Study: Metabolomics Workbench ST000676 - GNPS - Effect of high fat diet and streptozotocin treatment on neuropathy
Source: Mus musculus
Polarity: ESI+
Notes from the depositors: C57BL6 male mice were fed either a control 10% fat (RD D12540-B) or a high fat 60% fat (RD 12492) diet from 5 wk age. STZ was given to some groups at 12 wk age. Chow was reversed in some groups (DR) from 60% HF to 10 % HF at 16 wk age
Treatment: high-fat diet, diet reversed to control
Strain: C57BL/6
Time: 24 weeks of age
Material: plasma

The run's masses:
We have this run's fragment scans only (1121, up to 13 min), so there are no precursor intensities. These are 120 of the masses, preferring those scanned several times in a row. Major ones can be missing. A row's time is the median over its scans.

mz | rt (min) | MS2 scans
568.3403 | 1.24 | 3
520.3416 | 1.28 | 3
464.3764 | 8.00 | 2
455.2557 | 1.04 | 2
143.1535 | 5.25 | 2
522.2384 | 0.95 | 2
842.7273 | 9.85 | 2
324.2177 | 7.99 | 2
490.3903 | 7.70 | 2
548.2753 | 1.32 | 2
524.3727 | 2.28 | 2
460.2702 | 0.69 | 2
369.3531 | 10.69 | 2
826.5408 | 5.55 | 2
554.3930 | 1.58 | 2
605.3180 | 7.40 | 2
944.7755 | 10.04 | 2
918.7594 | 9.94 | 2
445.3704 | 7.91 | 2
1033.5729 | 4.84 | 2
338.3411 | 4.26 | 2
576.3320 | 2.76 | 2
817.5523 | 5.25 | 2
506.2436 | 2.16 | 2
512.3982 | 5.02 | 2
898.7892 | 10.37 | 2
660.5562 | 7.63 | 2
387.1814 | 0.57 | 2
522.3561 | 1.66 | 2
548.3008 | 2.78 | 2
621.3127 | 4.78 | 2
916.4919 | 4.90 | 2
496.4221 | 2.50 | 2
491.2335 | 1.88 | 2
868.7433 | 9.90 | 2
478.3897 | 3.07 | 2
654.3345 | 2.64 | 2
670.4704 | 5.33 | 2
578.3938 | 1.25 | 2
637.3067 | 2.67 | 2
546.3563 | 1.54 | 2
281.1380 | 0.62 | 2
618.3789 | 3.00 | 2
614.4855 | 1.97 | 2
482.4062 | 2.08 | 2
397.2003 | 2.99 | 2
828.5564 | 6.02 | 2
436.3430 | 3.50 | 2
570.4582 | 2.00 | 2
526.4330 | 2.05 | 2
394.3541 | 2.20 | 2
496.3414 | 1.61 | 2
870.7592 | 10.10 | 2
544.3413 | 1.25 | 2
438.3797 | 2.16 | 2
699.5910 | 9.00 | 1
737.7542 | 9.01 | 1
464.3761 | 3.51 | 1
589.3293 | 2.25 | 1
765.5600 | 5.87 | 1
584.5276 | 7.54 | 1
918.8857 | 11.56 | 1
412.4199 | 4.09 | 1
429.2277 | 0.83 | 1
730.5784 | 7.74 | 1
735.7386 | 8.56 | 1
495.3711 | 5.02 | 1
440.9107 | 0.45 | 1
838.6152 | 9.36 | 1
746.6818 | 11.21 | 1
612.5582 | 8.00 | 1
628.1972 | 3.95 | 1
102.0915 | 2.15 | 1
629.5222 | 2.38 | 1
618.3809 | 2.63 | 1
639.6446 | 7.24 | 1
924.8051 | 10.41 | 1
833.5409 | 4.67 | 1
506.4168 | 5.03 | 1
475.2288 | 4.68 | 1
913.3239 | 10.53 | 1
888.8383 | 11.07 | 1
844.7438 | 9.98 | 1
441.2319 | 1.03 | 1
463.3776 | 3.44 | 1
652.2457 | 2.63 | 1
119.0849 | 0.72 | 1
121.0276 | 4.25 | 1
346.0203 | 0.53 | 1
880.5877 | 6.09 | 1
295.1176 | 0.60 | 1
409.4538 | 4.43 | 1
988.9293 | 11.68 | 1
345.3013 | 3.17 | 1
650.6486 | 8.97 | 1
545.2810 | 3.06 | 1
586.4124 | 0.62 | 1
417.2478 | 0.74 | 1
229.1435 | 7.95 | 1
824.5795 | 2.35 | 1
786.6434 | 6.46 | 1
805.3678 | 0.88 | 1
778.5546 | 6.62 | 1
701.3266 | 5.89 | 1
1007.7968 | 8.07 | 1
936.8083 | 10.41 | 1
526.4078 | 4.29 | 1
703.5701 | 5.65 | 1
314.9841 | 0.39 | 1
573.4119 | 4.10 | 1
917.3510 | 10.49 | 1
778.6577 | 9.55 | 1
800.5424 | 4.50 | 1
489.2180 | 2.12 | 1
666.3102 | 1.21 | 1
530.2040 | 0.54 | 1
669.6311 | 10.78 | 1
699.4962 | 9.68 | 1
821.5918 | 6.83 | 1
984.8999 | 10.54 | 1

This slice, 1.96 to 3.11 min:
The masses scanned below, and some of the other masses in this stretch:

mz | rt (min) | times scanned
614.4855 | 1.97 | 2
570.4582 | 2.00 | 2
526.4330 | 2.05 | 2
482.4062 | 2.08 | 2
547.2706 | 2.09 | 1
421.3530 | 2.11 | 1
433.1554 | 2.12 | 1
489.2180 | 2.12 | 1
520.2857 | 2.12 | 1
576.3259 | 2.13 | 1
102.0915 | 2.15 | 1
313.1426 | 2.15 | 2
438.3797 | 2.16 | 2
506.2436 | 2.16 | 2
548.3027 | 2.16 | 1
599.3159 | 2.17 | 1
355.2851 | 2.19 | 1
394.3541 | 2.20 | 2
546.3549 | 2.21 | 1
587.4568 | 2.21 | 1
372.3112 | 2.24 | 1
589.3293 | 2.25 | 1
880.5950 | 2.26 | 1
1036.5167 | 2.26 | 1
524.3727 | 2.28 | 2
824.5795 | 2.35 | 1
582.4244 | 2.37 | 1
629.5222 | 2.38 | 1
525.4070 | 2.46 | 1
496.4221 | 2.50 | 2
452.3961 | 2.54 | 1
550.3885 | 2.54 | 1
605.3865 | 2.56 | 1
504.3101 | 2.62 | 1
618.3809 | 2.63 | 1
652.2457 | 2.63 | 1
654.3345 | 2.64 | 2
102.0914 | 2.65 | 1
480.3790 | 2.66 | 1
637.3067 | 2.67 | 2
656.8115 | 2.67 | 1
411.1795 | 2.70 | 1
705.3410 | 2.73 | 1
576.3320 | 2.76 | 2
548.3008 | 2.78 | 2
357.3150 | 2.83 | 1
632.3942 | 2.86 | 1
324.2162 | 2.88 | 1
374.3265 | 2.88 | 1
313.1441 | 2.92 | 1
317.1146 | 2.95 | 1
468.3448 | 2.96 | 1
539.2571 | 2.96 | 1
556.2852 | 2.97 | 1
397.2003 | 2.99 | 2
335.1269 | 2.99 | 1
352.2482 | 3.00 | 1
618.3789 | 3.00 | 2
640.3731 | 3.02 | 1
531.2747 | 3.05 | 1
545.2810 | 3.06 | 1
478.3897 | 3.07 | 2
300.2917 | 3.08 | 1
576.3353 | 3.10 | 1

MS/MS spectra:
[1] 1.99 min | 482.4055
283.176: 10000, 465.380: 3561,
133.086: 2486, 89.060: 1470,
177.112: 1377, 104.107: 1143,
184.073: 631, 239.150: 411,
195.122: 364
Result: C25H56NO7+; most likely C25H52O7 as [M+NH4]+. No structure assigned. Class: Organooxygen compounds.
Peak assignments: 239.150 C10H23O6+; 283.176 C12H27O7+ loss of C13H29N; 465.380 C25H53O7+ loss of NH3
Possible structures for C25H52O7 [M+NH4]+ (probability): CCCCCCCCCCCCCOCCOCCOCCOCCOCCOCCO (0.22); CCCCCCCCCCCC(C)OCCOCCOCCOCCOCCOCCO (in silico) (0.10); other (0.68)

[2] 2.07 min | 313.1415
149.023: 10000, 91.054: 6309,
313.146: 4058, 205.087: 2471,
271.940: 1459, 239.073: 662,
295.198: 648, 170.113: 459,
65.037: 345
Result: Low-mass fragments fit 91.054 C7H7+. Formula candidates: C14H21N2O6+, score 0.16.

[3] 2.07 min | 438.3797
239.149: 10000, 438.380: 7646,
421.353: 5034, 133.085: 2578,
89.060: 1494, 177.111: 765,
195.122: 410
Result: C23H52NO6+; most likely C23H48O6 as [M+NH4]+. No structure assigned.
Peak assignments: 195.122 C8H19O5+; 239.149 C10H23O6+ loss of C13H29N; 421.353 C23H49O6+ loss of NH3; 438.380 precursor
Possible structures for C23H48O6 [M+NH4]+ (probability): 2-[2-[2-[2-(2-tridecoxyethoxy)ethoxy]ethoxy]ethoxy]ethanol, CCCCCCCCCCCCCOCCOCCOCCOCCOCCO (0.20); CCCCCCCCCCCC(C)OCCOCCOCCOCCOCCO (in silico) (0.08); CC(C)CC(C)CCCC(C)CCOCCOCCOCCOCCOCCO (0.03); other (0.69)

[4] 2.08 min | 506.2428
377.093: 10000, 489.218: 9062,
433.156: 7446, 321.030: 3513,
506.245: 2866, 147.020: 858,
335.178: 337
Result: C23H42NO7P2+; most likely C23H38O7P2 as [M+NH4]+. No structure assigned.
Peak assignments: 147.020 C5H8O3P+; 321.030 C11H15O7P2+ loss of C12H27N; 377.093 C15H23O7P2+ loss of C8H19N; 433.156 C19H31O7P2+ loss of C4H11N; 489.218 C23H39O7P2+ loss of NH3; 506.245 precursor
Possible structures for C23H38O7P2 [M+NH4]+ (probability): CC(C)(C)c1cc(C(C)(C)C)c(OP2OCC3(CO2)COP(=O)(O)OC3)c(C(C)(C)C)c1 (in silico) (0.18); other (0.82)

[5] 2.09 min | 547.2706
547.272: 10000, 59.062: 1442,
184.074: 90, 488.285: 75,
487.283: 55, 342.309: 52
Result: Best ion formula, uncertain: C25H45N2O7P2+. This ion alone may not settle the call.

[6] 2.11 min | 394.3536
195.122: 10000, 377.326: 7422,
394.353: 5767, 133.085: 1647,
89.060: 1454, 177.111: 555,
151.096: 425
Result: C21H48NO5+; most likely C21H44O5 as [M+NH4]+. No structure assigned. Class: Organooxygen compounds.
Peak assignments: 151.096 C6H15O4+; 195.122 C8H19O5+ loss of C13H29N; 377.326 C21H45O5+ loss of NH3; 394.353 precursor
Possible structures for C21H44O5 [M+NH4]+ (probability): 2-[2-[2-(2-tridecoxyethoxy)ethoxy]ethoxy]ethanol, CCCCCCCCCCCCCOCCOCCOCCOCCO (0.26); 2-[2-[2-[2-(11-methyldodecoxy)ethoxy]ethoxy]ethoxy]ethanol, CC(C)CCCCCCCCCCOCCOCCOCCOCCO (0.03); other (0.71)

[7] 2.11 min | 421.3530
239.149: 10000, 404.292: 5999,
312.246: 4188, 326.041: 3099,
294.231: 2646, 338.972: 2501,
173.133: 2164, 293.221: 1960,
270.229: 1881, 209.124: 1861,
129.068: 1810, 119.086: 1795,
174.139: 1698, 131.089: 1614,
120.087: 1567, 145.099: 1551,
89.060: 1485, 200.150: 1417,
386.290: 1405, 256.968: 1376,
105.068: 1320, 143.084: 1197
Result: Appears at about the same time as scan 3, and the two masses fit one molecule, C23H48O6, as [M+NH4]+ there and [M+H]+ here. That would make the ion C23H49O6+.

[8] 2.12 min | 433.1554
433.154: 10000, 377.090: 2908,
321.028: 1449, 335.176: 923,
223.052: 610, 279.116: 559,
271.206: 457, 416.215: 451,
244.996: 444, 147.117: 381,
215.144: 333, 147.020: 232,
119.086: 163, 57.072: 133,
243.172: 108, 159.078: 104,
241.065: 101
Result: Precursor loses C4H8 to 377.090, H3PO4 to 335.176. Low-mass fragments fit 147.117 C11H15+, 119.086 C9H11+.

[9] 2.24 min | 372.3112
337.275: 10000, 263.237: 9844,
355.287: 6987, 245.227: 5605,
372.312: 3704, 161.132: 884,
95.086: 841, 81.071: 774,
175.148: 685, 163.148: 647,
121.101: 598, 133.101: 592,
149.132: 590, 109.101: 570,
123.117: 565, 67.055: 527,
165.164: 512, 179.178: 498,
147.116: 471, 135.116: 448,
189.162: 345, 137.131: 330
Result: Lipid MG 18:2 (C21H38O4, [M+NH4]+); chains and positions are not fixed.
Peak assignments: 67.055 C5H7+; 81.071 C6H9+; 95.086 C7H11+; 109.101 C8H13+; 121.101 C9H13+; 123.117 C9H15+; 133.101 C10H13+; 135.116 C10H15+; 147.116 C11H15+; 149.132 C11H17+; 161.132 C12H17+; 163.148 C12H19+; 165.164 C12H21+; 175.148 C13H19+; 245.227 C18H29+; 263.237 C18H31O+; 337.275 C21H37O3+ loss of H2O + NH3; 372.312 precursor

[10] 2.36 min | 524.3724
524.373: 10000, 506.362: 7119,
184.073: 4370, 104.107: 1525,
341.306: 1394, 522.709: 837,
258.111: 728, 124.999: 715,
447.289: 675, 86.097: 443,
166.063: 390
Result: Lipid: LPC 18:0 (C26H54NO7P, [M+H]+).
Peak assignments: 86.097 C5H12N+; 104.107 C5H14NO+; 124.999 C2H6O4P+; 166.063 C5H13NO3P+; 184.073 C5H15NO4P+; 447.289 C23H44O6P+; 506.362 C26H53NO6P+ loss of H2O; 524.373 precursor

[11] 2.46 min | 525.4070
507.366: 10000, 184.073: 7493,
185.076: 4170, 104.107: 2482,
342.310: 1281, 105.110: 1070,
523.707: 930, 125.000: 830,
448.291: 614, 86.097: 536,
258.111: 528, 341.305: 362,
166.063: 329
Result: Low-mass fragments fit 104.107 C5H14NO+, 86.097 C5H12N+.

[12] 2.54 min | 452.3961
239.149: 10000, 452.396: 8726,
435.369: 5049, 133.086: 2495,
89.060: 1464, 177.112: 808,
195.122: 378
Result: C24H54NO6+; most likely C24H50O6 as [M+NH4]+. No structure assigned. Class: Organooxygen compounds.
Peak assignments: 239.149 C10H23O6+; 435.369 C24H51O6+ loss of NH3; 452.396 precursor
Possible structures for C24H50O6 [M+NH4]+ (probability): CCCCCCCCCCCCCCOCCOCCOCCOCCOCCO (0.43); CCCCCCCCCCCCC(C)OCCOCCOCCOCCOCCO (in silico) (0.05); other (0.52)

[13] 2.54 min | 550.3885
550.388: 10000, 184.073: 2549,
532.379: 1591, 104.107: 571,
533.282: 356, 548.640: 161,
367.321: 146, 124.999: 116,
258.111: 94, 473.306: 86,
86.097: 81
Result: [M+H]+ of LPC 20:1, C28H56NO7P (rule-based lipid annotation).
Peak assignments: 104.107 C5H14NO+; 124.999 C2H6O4P+; 184.073 C5H15NO4P+; 367.321 C23H43O3+ loss of C5H14NO4P; 532.379 C28H55NO6P+ loss of H2O; 550.388 precursor

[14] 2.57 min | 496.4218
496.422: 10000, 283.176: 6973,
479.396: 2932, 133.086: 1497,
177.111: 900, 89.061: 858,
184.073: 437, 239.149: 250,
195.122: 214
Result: C26H58NO7+; most likely C26H54O7 as [M+NH4]+. No structure assigned. Class: Organooxygen compounds.
Peak assignments: 283.176 C12H27O7+; 479.396 C26H55O7+ loss of NH3; 496.422 precursor

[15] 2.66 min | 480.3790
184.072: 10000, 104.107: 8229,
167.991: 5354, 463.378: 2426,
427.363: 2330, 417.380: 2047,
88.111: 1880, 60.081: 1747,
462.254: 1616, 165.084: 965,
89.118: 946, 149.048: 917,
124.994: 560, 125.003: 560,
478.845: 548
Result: Low-mass fragments fit 104.107 C5H14NO+, 88.111 C5H14N+, 60.081 C3H10N+.

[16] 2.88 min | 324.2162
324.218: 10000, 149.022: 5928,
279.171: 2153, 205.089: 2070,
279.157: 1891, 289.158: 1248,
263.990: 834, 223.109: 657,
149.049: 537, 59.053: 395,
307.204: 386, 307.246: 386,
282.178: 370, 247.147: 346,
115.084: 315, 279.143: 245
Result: Best ion formula, uncertain: C18H30NO4+. A better scan would help confirm this.
Peak assignments: 149.022 C8H5O3+; 279.157 C16H23O4+ loss of C2H7N; 324.218 precursor

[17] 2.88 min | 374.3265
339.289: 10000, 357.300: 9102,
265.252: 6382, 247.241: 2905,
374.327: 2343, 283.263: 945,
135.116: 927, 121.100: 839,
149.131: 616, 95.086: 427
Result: Lipid MG 18:1 (C21H40O4, [M+NH4]+); chains and positions are not fixed.
Peak assignments: 95.086 C7H11+; 121.100 C9H13+; 135.116 C10H15+; 149.131 C11H17+; 247.241 C18H31+; 265.252 C18H33O+; 283.263 C18H35O2+ loss of C3H9NO2; 339.289 C21H39O3+ loss of H2O + NH3; 357.300 C21H41O4+ loss of NH3; 374.327 precursor

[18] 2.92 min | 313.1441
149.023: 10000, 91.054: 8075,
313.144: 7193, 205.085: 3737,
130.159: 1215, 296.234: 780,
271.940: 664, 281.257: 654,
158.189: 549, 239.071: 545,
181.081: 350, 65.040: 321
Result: [M+H]+ of C19H20O4; probably Benzyl butyl phthalate, CCCCOC(=O)c1ccccc1C(=O)OCc1ccccc1 or a near isomer.
Peak assignments: 91.054 C7H7+; 149.023 C8H5O3+ loss of C11H16O; 205.085 C12H13O3+ loss of C7H8O; 239.071 C15H11O3+ loss of C4H10O; 313.144 precursor

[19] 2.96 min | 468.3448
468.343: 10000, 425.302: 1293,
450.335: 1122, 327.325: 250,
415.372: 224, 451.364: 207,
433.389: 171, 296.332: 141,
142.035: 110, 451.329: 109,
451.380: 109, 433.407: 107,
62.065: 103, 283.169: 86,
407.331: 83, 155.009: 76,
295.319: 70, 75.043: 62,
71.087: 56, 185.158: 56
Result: Probably LPE O-18:0, C23H50NO6P, as [M+H]+.
Peak assignments: 75.043 C3H7O2+; 296.332 C20H42N+ loss of C3H9O6P; 327.325 C21H43O2+ loss of C2H8NO4P; 407.331 C22H48O4P+ loss of CH3NO2; 425.302 C21H46O6P+ loss of C2H5N; 450.335 C23H49NO5P+ loss of H2O; 468.343 precursor

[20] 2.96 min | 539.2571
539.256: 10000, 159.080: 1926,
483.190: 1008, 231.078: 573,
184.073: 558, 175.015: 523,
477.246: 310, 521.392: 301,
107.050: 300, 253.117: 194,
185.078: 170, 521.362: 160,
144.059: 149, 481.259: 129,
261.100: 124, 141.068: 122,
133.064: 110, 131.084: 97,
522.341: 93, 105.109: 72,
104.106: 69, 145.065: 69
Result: Precursor loses C4H8 to 483.190. Low-mass fragments fit 107.050 C7H7O+.

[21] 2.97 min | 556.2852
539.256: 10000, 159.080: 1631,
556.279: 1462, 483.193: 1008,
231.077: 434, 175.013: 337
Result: Precursor loses NH3 to 539.256. Formula candidates: C24H43N3NaO10+, score 0.65; C33H38N3O5+, score 0.08. The first would be C24H43N3O10 as [M+Na]+. Assuming C24H43N3NaO10+: fragment formulas: 539.256 C24H40N2NaO10+, 483.193 C20H32N2NaO10+, 159.080 C11H11O+.

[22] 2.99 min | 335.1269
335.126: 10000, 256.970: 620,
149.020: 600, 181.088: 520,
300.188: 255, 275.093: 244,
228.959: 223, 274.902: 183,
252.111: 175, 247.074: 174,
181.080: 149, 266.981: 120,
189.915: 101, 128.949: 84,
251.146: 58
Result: Composition C19H20NaO4+; not identified further. This ion alone may not settle the call.

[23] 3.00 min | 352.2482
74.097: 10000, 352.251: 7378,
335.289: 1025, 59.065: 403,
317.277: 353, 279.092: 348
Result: Composition C20H34NO4+; not identified further. A better scan would help confirm this.
Peak assignments: 74.097 C4H12N+; 352.251 precursor

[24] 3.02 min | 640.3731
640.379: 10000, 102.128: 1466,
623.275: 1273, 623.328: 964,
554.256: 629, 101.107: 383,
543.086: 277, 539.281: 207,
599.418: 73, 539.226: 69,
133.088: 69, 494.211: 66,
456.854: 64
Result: Low-mass fragments fit 102.128 C6H16N+, 101.107 C5H13N2+.

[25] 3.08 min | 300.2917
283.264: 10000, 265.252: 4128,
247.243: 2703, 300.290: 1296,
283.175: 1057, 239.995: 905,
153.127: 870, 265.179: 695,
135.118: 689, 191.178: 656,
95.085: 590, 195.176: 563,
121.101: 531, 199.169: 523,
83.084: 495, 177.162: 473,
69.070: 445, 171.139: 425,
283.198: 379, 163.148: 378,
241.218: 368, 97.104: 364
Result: Composition C18H38NO2+; not identified further.
Peak assignments: 69.070 C5H9+; 83.084 C6H11+; 95.085 C7H11+; 121.101 C9H13+; 153.127 C10H17O+; 199.169 C12H23O2+ loss of C6H15N; 247.243 C18H31+ loss of 2 H2O + NH3; 265.252 C18H33O+ loss of H2O + NH3; 283.264 C18H35O2+ loss of NH3; 300.290 precursor

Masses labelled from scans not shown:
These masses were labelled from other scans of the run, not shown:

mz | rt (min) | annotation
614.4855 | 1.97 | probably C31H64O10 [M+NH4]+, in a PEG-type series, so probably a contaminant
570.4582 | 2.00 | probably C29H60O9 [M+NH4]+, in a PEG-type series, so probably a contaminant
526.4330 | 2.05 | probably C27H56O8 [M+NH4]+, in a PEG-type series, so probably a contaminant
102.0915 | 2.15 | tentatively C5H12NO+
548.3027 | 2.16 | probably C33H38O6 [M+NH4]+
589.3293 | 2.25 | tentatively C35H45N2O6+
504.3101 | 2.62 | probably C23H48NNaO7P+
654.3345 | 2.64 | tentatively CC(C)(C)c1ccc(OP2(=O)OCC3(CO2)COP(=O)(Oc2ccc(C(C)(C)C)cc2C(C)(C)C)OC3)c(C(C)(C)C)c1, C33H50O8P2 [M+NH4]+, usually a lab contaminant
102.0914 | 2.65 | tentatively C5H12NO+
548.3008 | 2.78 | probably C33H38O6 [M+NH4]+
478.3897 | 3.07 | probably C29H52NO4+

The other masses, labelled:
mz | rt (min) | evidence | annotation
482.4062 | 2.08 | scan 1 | probably C25H52O7 [M+NH4]+, in a PEG-type series, so probably a contaminant
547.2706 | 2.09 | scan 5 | tentatively C25H45N2O7P2+
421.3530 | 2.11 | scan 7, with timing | probably [M+H]+ of the molecule that gives 438.3797 (C23H48O6), in a PEG-type series, so probably a contaminant
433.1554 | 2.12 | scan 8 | not assigned
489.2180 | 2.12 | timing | probably [M+H]+ of the molecule that gives 506.2436 (C23H38O7P2)
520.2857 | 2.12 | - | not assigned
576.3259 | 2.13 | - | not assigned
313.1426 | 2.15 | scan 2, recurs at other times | not assigned (perhaps background, or a peak's tail)
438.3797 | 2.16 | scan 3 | probably C23H48O6 [M+NH4]+, in a PEG-type series, so probably a contaminant
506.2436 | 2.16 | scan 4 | probably C23H38O7P2 [M+NH4]+
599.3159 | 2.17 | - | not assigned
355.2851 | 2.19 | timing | probably [M+H]+ of the molecule that gives 372.3112 (MG 18:2)
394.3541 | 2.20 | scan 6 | probably C21H44O5 [M+NH4]+, in a PEG-type series, so probably a contaminant
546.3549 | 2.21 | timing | probably [M+Na]+ of the molecule that gives 524.3727 (LPC 18:0)
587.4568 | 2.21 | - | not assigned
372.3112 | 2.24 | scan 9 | MG 18:2, C21H38O4 [M+NH4]+
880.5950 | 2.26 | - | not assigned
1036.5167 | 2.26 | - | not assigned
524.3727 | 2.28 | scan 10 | LPC 18:0, C26H54NO7P [M+H]+
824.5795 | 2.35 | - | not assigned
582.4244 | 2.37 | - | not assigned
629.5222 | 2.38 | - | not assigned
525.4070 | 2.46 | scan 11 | not assigned
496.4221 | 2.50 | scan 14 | probably C26H54O7 [M+NH4]+, in a PEG-type series, so probably a contaminant
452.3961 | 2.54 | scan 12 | probably C24H50O6 [M+NH4]+, in a PEG-type series, so probably a contaminant
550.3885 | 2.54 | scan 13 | LPC 20:1, C28H56NO7P [M+H]+
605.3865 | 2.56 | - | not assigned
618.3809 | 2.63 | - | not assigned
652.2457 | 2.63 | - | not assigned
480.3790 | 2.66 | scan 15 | not assigned
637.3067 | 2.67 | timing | probably [M+H]+ of the molecule that gives 654.3345 (C33H50O8P2), usually a lab contaminant
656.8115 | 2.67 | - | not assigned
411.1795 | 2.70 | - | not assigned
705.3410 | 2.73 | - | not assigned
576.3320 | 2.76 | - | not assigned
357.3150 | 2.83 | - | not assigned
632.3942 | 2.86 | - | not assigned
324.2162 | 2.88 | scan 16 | tentatively C18H30NO4+
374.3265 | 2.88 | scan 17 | MG 18:1, C21H40O4 [M+NH4]+
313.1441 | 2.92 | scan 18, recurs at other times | likely Benzyl butyl phthalate or an isomer, C19H20O4 [M+H]+, usually a lab contaminant (perhaps background, or a peak's tail)
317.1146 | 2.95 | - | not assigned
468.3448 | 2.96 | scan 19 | likely LPE O-18:0, C23H50NO6P [M+H]+
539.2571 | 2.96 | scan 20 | not assigned
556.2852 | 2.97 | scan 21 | not assigned
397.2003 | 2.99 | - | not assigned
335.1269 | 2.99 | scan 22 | probably C19H20NaO4+
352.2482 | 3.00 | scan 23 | probably C20H34NO4+
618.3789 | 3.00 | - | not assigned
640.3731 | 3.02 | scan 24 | not assigned
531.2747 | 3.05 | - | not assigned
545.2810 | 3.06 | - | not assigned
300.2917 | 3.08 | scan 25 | C18H38NO2+
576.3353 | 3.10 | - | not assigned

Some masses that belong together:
- At 2.16 min, 2 masses probably come from one molecule, C23H48O6, in a PEG-type series, so probably a contaminant: 438.3797 [M+NH4]+ and 421.3530 [M+H]+.
- At 2.16 min, 2 masses probably come from one molecule, C23H38O7P2: 506.2436 [M+NH4]+ and 489.2180 [M+H]+.
- At 2.24 min, 2 masses probably come from one molecule, MG 18:2 (C21H38O4): 372.3112 [M+NH4]+ and 355.2851 [M+H]+.
- At 2.28 min, 2 masses probably come from one molecule, LPC 18:0 (C26H54NO7P): 524.3727 [M+H]+ and 546.3549 [M+Na]+.
- At 2.64 min, 2 masses probably come from one molecule, tentatively CC(C)(C)c1ccc(OP2(=O)OCC3(CO2)COP(=O)(Oc2ccc(C(C)(C)C)cc2C(C)(C)C)OC3)c(C(C)(C)C)c1 (C33H50O8P2), usually a lab contaminant: 654.3345 [M+NH4]+ and 637.3067 [M+H]+.